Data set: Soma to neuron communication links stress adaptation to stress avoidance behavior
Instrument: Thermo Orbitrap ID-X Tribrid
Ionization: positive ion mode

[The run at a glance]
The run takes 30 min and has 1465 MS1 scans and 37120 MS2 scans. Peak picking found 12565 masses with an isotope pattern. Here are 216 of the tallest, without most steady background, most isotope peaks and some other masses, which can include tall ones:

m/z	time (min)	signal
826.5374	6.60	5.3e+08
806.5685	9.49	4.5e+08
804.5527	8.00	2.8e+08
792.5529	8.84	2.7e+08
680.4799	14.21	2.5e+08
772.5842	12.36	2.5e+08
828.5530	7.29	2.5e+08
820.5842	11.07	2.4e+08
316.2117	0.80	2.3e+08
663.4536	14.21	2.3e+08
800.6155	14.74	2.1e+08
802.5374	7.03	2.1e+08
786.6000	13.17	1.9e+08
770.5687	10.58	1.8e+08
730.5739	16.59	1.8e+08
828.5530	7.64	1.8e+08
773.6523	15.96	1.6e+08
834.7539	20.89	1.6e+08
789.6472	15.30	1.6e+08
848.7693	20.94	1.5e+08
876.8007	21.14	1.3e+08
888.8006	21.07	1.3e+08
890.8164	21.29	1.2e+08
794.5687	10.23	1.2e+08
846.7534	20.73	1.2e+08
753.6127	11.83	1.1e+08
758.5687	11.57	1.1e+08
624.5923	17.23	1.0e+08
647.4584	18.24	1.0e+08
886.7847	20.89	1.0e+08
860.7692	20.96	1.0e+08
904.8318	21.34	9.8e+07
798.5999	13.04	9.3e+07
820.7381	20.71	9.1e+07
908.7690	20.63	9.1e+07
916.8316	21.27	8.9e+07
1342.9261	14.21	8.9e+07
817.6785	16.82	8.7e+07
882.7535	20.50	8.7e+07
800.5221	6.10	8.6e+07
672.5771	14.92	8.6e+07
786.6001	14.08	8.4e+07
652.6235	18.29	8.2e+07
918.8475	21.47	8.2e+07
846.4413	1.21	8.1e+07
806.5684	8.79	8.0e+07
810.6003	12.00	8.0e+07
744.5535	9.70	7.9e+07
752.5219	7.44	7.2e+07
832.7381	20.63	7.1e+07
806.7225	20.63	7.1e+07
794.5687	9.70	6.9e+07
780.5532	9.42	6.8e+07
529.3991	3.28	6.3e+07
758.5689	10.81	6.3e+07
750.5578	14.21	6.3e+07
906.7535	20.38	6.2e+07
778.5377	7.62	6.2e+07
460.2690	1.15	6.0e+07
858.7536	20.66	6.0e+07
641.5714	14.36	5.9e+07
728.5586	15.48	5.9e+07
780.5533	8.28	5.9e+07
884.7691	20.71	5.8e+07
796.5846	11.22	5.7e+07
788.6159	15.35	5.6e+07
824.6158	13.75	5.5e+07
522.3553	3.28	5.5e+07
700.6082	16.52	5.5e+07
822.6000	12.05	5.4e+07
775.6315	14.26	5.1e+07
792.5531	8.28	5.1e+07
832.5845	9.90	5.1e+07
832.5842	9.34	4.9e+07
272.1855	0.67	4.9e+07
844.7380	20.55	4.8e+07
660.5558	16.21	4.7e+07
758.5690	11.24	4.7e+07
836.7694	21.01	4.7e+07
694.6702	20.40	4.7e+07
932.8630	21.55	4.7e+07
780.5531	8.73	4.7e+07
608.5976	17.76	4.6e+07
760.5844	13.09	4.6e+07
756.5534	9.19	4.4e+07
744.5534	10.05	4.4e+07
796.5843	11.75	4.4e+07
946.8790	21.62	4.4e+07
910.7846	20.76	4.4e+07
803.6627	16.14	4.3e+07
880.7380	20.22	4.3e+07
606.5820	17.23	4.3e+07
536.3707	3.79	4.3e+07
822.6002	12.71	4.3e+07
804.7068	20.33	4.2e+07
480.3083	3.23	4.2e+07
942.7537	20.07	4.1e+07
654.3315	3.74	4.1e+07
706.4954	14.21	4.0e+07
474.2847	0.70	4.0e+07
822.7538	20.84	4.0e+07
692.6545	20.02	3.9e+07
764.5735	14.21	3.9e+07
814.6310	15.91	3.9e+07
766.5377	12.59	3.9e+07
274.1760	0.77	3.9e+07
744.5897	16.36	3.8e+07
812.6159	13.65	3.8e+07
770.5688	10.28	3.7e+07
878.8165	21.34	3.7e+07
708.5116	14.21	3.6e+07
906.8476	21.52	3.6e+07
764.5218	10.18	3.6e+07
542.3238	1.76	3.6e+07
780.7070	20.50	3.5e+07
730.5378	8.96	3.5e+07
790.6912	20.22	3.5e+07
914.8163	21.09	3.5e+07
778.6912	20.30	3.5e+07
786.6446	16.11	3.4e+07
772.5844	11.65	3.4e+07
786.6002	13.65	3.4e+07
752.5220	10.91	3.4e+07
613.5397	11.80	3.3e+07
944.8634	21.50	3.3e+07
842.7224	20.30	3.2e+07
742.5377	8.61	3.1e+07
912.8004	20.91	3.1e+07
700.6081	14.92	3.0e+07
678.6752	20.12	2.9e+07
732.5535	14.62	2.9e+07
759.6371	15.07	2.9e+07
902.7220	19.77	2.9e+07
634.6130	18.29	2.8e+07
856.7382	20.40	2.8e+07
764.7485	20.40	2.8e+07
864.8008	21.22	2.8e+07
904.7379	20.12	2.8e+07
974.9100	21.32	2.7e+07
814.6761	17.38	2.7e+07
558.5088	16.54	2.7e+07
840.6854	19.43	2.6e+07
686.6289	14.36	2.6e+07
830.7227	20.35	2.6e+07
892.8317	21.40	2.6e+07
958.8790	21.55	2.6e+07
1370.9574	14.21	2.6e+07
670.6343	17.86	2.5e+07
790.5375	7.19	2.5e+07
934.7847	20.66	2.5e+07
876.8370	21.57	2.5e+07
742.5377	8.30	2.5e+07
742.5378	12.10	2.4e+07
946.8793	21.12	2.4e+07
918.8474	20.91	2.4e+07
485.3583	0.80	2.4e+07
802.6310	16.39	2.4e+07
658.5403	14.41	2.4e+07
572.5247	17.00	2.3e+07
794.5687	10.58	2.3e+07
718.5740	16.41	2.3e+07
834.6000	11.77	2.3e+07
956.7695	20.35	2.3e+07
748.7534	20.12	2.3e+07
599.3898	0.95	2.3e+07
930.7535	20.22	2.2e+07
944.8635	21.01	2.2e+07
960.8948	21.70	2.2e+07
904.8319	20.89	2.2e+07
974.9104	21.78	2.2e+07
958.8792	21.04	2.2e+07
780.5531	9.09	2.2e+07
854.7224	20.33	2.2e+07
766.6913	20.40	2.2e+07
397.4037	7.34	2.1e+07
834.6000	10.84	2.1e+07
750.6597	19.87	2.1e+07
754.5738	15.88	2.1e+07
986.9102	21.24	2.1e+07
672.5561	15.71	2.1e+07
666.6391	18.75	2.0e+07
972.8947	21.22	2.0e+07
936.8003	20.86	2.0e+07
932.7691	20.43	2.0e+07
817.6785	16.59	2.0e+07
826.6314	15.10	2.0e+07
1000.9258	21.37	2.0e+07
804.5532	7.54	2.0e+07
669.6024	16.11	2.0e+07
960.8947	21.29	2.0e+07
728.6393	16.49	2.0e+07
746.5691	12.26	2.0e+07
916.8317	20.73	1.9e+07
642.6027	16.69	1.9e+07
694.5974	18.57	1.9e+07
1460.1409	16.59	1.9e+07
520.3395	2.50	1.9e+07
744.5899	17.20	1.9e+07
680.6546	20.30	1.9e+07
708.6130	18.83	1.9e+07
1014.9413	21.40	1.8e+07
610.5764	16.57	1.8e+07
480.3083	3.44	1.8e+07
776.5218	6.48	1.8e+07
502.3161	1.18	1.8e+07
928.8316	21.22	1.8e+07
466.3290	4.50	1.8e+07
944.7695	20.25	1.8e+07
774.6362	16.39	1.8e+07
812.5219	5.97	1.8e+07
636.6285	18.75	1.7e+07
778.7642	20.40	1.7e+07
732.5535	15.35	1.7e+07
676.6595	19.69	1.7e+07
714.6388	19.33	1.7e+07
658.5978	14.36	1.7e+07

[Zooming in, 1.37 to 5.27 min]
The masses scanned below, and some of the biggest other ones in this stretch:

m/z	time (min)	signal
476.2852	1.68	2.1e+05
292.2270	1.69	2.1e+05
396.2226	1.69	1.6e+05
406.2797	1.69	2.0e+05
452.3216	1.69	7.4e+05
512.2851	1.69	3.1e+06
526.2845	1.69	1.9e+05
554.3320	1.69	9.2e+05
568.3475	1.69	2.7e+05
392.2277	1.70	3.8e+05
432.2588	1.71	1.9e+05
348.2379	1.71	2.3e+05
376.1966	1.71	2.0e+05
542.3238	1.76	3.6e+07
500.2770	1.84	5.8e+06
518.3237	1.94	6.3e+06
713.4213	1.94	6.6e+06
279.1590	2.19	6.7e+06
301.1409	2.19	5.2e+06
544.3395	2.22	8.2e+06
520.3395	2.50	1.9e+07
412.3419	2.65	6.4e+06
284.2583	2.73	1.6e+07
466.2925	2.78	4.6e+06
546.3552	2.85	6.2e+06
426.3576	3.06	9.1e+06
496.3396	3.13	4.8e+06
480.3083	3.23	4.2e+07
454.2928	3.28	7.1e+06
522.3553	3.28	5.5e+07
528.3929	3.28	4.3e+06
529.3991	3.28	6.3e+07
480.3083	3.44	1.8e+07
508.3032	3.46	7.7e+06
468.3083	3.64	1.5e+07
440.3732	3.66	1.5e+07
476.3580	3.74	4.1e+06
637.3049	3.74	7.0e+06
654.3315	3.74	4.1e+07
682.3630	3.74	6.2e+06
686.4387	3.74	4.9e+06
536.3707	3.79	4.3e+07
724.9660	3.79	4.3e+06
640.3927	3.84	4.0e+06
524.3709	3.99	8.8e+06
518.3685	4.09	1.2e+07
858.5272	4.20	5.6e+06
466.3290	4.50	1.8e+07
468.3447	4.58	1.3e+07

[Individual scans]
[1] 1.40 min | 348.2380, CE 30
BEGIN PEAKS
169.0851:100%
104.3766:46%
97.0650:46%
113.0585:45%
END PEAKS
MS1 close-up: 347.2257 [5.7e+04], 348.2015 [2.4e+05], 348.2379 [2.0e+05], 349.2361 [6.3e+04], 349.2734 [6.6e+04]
Ion formula probably C17H34NO6+. Estimated probability 0.71. The spectrum may be mixed.
Annotated peaks:
169.0851 = C9H13O3+
97.0650 = C6H9O+

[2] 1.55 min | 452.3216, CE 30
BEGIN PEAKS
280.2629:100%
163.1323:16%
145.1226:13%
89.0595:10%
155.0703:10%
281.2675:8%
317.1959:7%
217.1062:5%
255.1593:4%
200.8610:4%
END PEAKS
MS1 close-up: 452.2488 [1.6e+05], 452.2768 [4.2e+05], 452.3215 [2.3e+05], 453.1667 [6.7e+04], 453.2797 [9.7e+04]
Ion formula probably C22H46NO8+. The spectrum may be mixed.

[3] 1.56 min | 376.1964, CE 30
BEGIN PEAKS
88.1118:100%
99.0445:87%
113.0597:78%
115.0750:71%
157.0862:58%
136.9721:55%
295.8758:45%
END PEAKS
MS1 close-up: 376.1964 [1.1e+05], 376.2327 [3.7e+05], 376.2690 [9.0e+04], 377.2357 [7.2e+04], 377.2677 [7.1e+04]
Ion formula probably C17H30NO8+. Estimated probability 0.52. The spectrum may be mixed.
Annotated peaks:
157.0862 = C8H13O3+
115.0750 = C6H11O2+
113.0597 = C6H9O2+
99.0445 = C5H7O2+
88.1118 = C5H14N+

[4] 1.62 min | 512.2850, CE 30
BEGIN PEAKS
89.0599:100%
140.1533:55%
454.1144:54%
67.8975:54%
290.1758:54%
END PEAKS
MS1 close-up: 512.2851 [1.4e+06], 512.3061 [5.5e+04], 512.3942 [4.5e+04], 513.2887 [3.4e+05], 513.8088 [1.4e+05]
Ion formula probably C26H42NO9+. A better scan would help confirm this.

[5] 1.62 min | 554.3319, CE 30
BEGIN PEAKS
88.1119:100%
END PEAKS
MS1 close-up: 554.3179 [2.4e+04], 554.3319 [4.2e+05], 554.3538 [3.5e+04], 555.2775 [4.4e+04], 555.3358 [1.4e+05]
Ion formula probably C29H48NO9+. Estimated probability 0.60.

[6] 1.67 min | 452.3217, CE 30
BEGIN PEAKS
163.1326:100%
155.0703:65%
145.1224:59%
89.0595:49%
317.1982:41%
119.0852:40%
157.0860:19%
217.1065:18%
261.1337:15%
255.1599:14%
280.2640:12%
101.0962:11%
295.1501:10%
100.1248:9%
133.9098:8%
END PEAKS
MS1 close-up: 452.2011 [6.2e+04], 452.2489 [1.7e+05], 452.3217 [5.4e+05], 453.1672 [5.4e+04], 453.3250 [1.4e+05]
Tentatively Bis[2-(2-butoxyethoxy)ethyl] hexandioate, CCCCOCCOCCOC(=O)CCCCC(=O)OCCOCCOCCCC (C22H42O8, [M+NH4]+). Estimated probability 0.67.
Structure candidates for C22H42O8 [M+NH4]+, most likely first:
Bis[2-(2-butoxyethoxy)ethyl] hexandioate, CCCCOCCOCCOC(=O)CCCCC(=O)OCCOCCOCCCC 0.67
bis[2-(2-butoxyethoxy)ethyl] 2-propylpropanedioate, CCCCOCCOCCOC(=O)C(CCC)C(=O)OCCOCCOCCCC 0.03
none of these 0.30
Annotated peaks:
217.1065 = C10H17O5+
163.1326 = C8H19O3+
157.0860 = C8H13O3+
155.0703 = C8H11O3+
145.1224 = C8H17O2+
119.0852 = C9H11+
101.0962 = C6H13O+
89.0595 = C4H9O2+

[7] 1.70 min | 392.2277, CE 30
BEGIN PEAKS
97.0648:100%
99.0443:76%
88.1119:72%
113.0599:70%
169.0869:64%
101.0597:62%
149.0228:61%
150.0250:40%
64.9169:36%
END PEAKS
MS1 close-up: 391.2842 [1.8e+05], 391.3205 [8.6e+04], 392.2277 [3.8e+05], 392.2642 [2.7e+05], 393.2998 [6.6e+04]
Ion formula probably C18H34NO8+. A better scan would help confirm this. Estimated probability 0.76. The spectrum may be mixed.
Annotated peaks:
149.0228 = C8H5O3+
113.0599 = C6H9O2+
101.0597 = C5H9O2+
99.0443 = C5H7O2+
97.0648 = C6H9O+
88.1119 = C5H14N+

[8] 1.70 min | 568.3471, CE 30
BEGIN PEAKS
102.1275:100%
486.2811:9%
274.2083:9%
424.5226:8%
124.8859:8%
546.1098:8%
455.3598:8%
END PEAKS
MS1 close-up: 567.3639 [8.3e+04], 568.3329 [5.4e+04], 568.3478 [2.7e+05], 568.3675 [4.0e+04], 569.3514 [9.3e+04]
Small ions: 102.1275 C6H16N+. Ranked ion formulas (unconfirmed): C30H50NO9+ 0.23. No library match.

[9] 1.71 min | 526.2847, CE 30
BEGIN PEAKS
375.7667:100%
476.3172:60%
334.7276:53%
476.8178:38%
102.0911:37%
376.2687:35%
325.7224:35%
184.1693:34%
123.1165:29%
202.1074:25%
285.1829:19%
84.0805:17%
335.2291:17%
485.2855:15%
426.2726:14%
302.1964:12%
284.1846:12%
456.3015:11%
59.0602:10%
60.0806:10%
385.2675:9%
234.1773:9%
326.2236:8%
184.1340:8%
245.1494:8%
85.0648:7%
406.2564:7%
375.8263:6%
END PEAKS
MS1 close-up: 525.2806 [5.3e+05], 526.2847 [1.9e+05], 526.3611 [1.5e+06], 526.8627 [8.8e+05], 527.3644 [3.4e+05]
Small ions: 123.1165 C9H15+, 102.0911 C5H12NO+, 85.0648 C5H9O+, 84.0805 C5H10N+, 60.0806 C3H10N+, 59.0602 C2H7N2+. Possible markers: 84.0805 (lysine or pipecolate immonium). No formula scored well. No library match. The spectrum may be mixed.

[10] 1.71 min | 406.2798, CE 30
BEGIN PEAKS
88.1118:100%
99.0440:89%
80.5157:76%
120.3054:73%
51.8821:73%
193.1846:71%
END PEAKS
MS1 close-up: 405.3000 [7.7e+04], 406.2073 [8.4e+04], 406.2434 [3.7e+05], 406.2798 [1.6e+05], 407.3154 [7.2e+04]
Ion formula probably C20H40NO7+. Some main peaks are unassigned, so the spectrum may be mixed. The spectrum may be mixed.

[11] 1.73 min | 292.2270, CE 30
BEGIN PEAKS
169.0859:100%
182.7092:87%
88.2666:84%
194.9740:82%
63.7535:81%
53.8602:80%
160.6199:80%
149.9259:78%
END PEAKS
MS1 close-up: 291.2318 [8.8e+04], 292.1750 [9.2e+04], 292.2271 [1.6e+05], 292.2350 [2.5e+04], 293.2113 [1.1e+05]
Ion formula probably C18H30NO2+. Some main peaks are unassigned, so the spectrum may be mixed. The spectrum may be mixed.

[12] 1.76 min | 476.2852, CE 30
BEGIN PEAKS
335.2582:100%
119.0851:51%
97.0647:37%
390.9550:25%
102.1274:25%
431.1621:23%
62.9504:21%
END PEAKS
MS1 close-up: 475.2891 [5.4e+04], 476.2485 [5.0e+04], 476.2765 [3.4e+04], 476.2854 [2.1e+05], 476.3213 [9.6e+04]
Ranked ion formulas (unconfirmed): C23H42NO9+ 0.68. Under C23H42NO9+: fragment formulas: 335.2582 C21H35O3+, 119.0851 C9H11+, 97.0647 C6H9O+. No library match. The spectrum may be mixed.

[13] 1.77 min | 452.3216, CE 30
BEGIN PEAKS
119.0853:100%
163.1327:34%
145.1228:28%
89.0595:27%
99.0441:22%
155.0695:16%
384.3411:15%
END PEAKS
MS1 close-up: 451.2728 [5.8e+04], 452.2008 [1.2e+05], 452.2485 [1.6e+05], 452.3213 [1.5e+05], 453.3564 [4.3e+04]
Tentatively Bis[2-(2-butoxyethoxy)ethyl] hexandioate, CCCCOCCOCCOC(=O)CCCCC(=O)OCCOCCOCCCC (C22H42O8, [M+NH4]+). Estimated probability 0.59. The spectrum may be mixed.
Structure candidates for C22H42O8 [M+NH4]+, most likely first:
Bis[2-(2-butoxyethoxy)ethyl] hexandioate, CCCCOCCOCCOC(=O)CCCCC(=O)OCCOCCOCCCC 0.59
bis[2-(2-butoxyethoxy)ethyl] 2-methylpentanedioate, CCCCOCCOCCOC(=O)CCC(C)C(=O)OCCOCCOCCCC 0.04
bis[2-[2-(2-methylpropoxy)ethoxy]ethyl] hexanedioate, CC(C)COCCOCCOC(=O)CCCCC(=O)OCCOCCOCC(C)C 0.04
bis[2-(2-butoxyethoxy)ethyl] 2-propylpropanedioate, CCCCOCCOCCOC(=O)C(CCC)C(=O)OCCOCCOCCCC 0.03
bis[2-(2-butoxyethoxy)ethyl] 3-methylpentanedioate, CCCCOCCOCCOC(=O)CC(C)CC(=O)OCCOCCOCCCC 0.03
none of these 0.27
Annotated peaks:
163.1327 = C8H19O3+
155.0695 = C8H11O3+
145.1228 = C8H17O2+
119.0853 = C9H11+
99.0441 = C5H7O2+
89.0595 = C4H9O2+

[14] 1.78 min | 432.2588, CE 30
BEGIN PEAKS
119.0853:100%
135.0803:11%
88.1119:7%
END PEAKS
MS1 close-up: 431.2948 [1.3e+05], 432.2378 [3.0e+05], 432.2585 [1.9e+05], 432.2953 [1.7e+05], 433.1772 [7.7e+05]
Small ions: 135.0803 C9H11O+, 119.0853 C9H11+, 88.1119 C5H14N+. No formula scored well. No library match. The spectrum may be mixed.

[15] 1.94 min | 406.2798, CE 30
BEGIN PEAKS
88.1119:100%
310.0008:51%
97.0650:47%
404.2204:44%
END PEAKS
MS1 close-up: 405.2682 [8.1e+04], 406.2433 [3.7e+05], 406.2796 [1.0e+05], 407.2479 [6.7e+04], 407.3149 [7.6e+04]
Ion formula probably C20H40NO7+. Estimated probability 0.52. The spectrum may be mixed.
Annotated peaks:
97.0650 = C6H9O+
88.1119 = C5H14N+

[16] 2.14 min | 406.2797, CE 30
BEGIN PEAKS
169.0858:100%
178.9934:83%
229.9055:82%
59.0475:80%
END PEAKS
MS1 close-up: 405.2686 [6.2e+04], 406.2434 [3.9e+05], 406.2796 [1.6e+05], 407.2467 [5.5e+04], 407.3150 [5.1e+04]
Ion formula probably C20H40NO7+. Another ion of the same compound would help confirm this. Some main peaks are unassigned, so the spectrum may be mixed. The spectrum may be mixed.

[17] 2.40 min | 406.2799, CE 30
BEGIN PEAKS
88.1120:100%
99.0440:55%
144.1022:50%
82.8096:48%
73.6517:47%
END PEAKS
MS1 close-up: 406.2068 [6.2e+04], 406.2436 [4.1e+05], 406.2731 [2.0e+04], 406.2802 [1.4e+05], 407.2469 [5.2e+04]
Ion formula probably C20H40NO7+. A better scan would help confirm this. Estimated probability 0.83. The spectrum may be mixed.
Annotated peaks:
144.1022 = C7H14NO2+
99.0440 = C5H7O2+
88.1120 = C5H14N+

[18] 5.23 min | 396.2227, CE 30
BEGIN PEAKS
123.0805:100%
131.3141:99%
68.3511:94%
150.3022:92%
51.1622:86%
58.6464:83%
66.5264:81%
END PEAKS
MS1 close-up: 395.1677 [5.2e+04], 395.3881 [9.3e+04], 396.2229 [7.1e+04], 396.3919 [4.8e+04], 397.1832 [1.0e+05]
Ion formula probably C17H34NO9+. Another ion of the same compound would help confirm this. Some main peaks are unassigned, so the spectrum may be mixed. The spectrum may be mixed.

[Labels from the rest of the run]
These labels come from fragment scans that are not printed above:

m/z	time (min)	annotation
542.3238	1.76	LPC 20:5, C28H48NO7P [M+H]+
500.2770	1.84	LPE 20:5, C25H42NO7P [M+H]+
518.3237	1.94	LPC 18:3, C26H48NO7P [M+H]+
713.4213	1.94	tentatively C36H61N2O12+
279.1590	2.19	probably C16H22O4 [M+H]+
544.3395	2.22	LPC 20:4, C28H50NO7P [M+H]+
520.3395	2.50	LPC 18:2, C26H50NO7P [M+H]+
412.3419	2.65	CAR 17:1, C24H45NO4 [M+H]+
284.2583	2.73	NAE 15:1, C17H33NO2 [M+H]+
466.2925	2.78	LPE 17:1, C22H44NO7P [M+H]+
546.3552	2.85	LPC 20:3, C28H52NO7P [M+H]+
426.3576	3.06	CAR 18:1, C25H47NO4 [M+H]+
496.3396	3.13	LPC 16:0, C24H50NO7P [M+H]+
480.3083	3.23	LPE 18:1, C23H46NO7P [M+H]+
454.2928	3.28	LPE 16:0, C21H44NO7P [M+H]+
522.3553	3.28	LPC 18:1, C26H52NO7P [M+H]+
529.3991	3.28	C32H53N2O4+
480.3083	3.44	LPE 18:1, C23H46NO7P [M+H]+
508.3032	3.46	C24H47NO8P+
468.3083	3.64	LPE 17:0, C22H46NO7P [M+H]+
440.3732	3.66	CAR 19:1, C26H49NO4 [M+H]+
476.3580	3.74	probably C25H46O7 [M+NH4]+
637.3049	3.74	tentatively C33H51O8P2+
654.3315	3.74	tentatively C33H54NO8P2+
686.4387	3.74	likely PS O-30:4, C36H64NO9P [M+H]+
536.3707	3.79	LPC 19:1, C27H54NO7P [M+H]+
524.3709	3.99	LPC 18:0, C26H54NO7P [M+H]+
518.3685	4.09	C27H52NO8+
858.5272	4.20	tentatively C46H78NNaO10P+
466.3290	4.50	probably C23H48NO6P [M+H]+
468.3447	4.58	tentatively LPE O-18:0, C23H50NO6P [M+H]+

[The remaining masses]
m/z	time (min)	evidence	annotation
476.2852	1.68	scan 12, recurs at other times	unknown (perhaps background, or a peak's tail)
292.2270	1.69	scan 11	tentatively C18H30NO2+ (the spectrum may be mixed)
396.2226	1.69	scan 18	tentatively C17H34NO9+ (the spectrum may be mixed)
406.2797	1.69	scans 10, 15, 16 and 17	tentatively C20H40NO7+ (the spectrum may be mixed)
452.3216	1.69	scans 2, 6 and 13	tentatively Bis[2-(2-butoxyethoxy)ethyl] hexandioate, C22H42O8 [M+NH4]+, usually a lab contaminant
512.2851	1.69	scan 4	tentatively C26H42NO9+
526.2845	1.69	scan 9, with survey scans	probably an isotope peak of 525.2804
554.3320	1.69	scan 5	tentatively C29H48NO9+
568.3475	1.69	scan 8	unknown
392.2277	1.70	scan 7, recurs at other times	tentatively C18H34NO8+ (the spectrum may be mixed) (perhaps background, or a peak's tail)
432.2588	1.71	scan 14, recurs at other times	unknown (perhaps background, or a peak's tail)
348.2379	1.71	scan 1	tentatively C17H34NO6+ (the spectrum may be mixed)
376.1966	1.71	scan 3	tentatively C17H30NO8+ (the spectrum may be mixed)
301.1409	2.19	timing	probably [M+Na]+ of the molecule that gives 279.1590 (C16H22O4)
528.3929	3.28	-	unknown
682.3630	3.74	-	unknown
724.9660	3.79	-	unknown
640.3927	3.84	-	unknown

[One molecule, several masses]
- At 2.19 min, 2 masses probably come from one molecule, C16H22O4: 279.1590 [M+H]+ and 301.1409 [M+Na]+.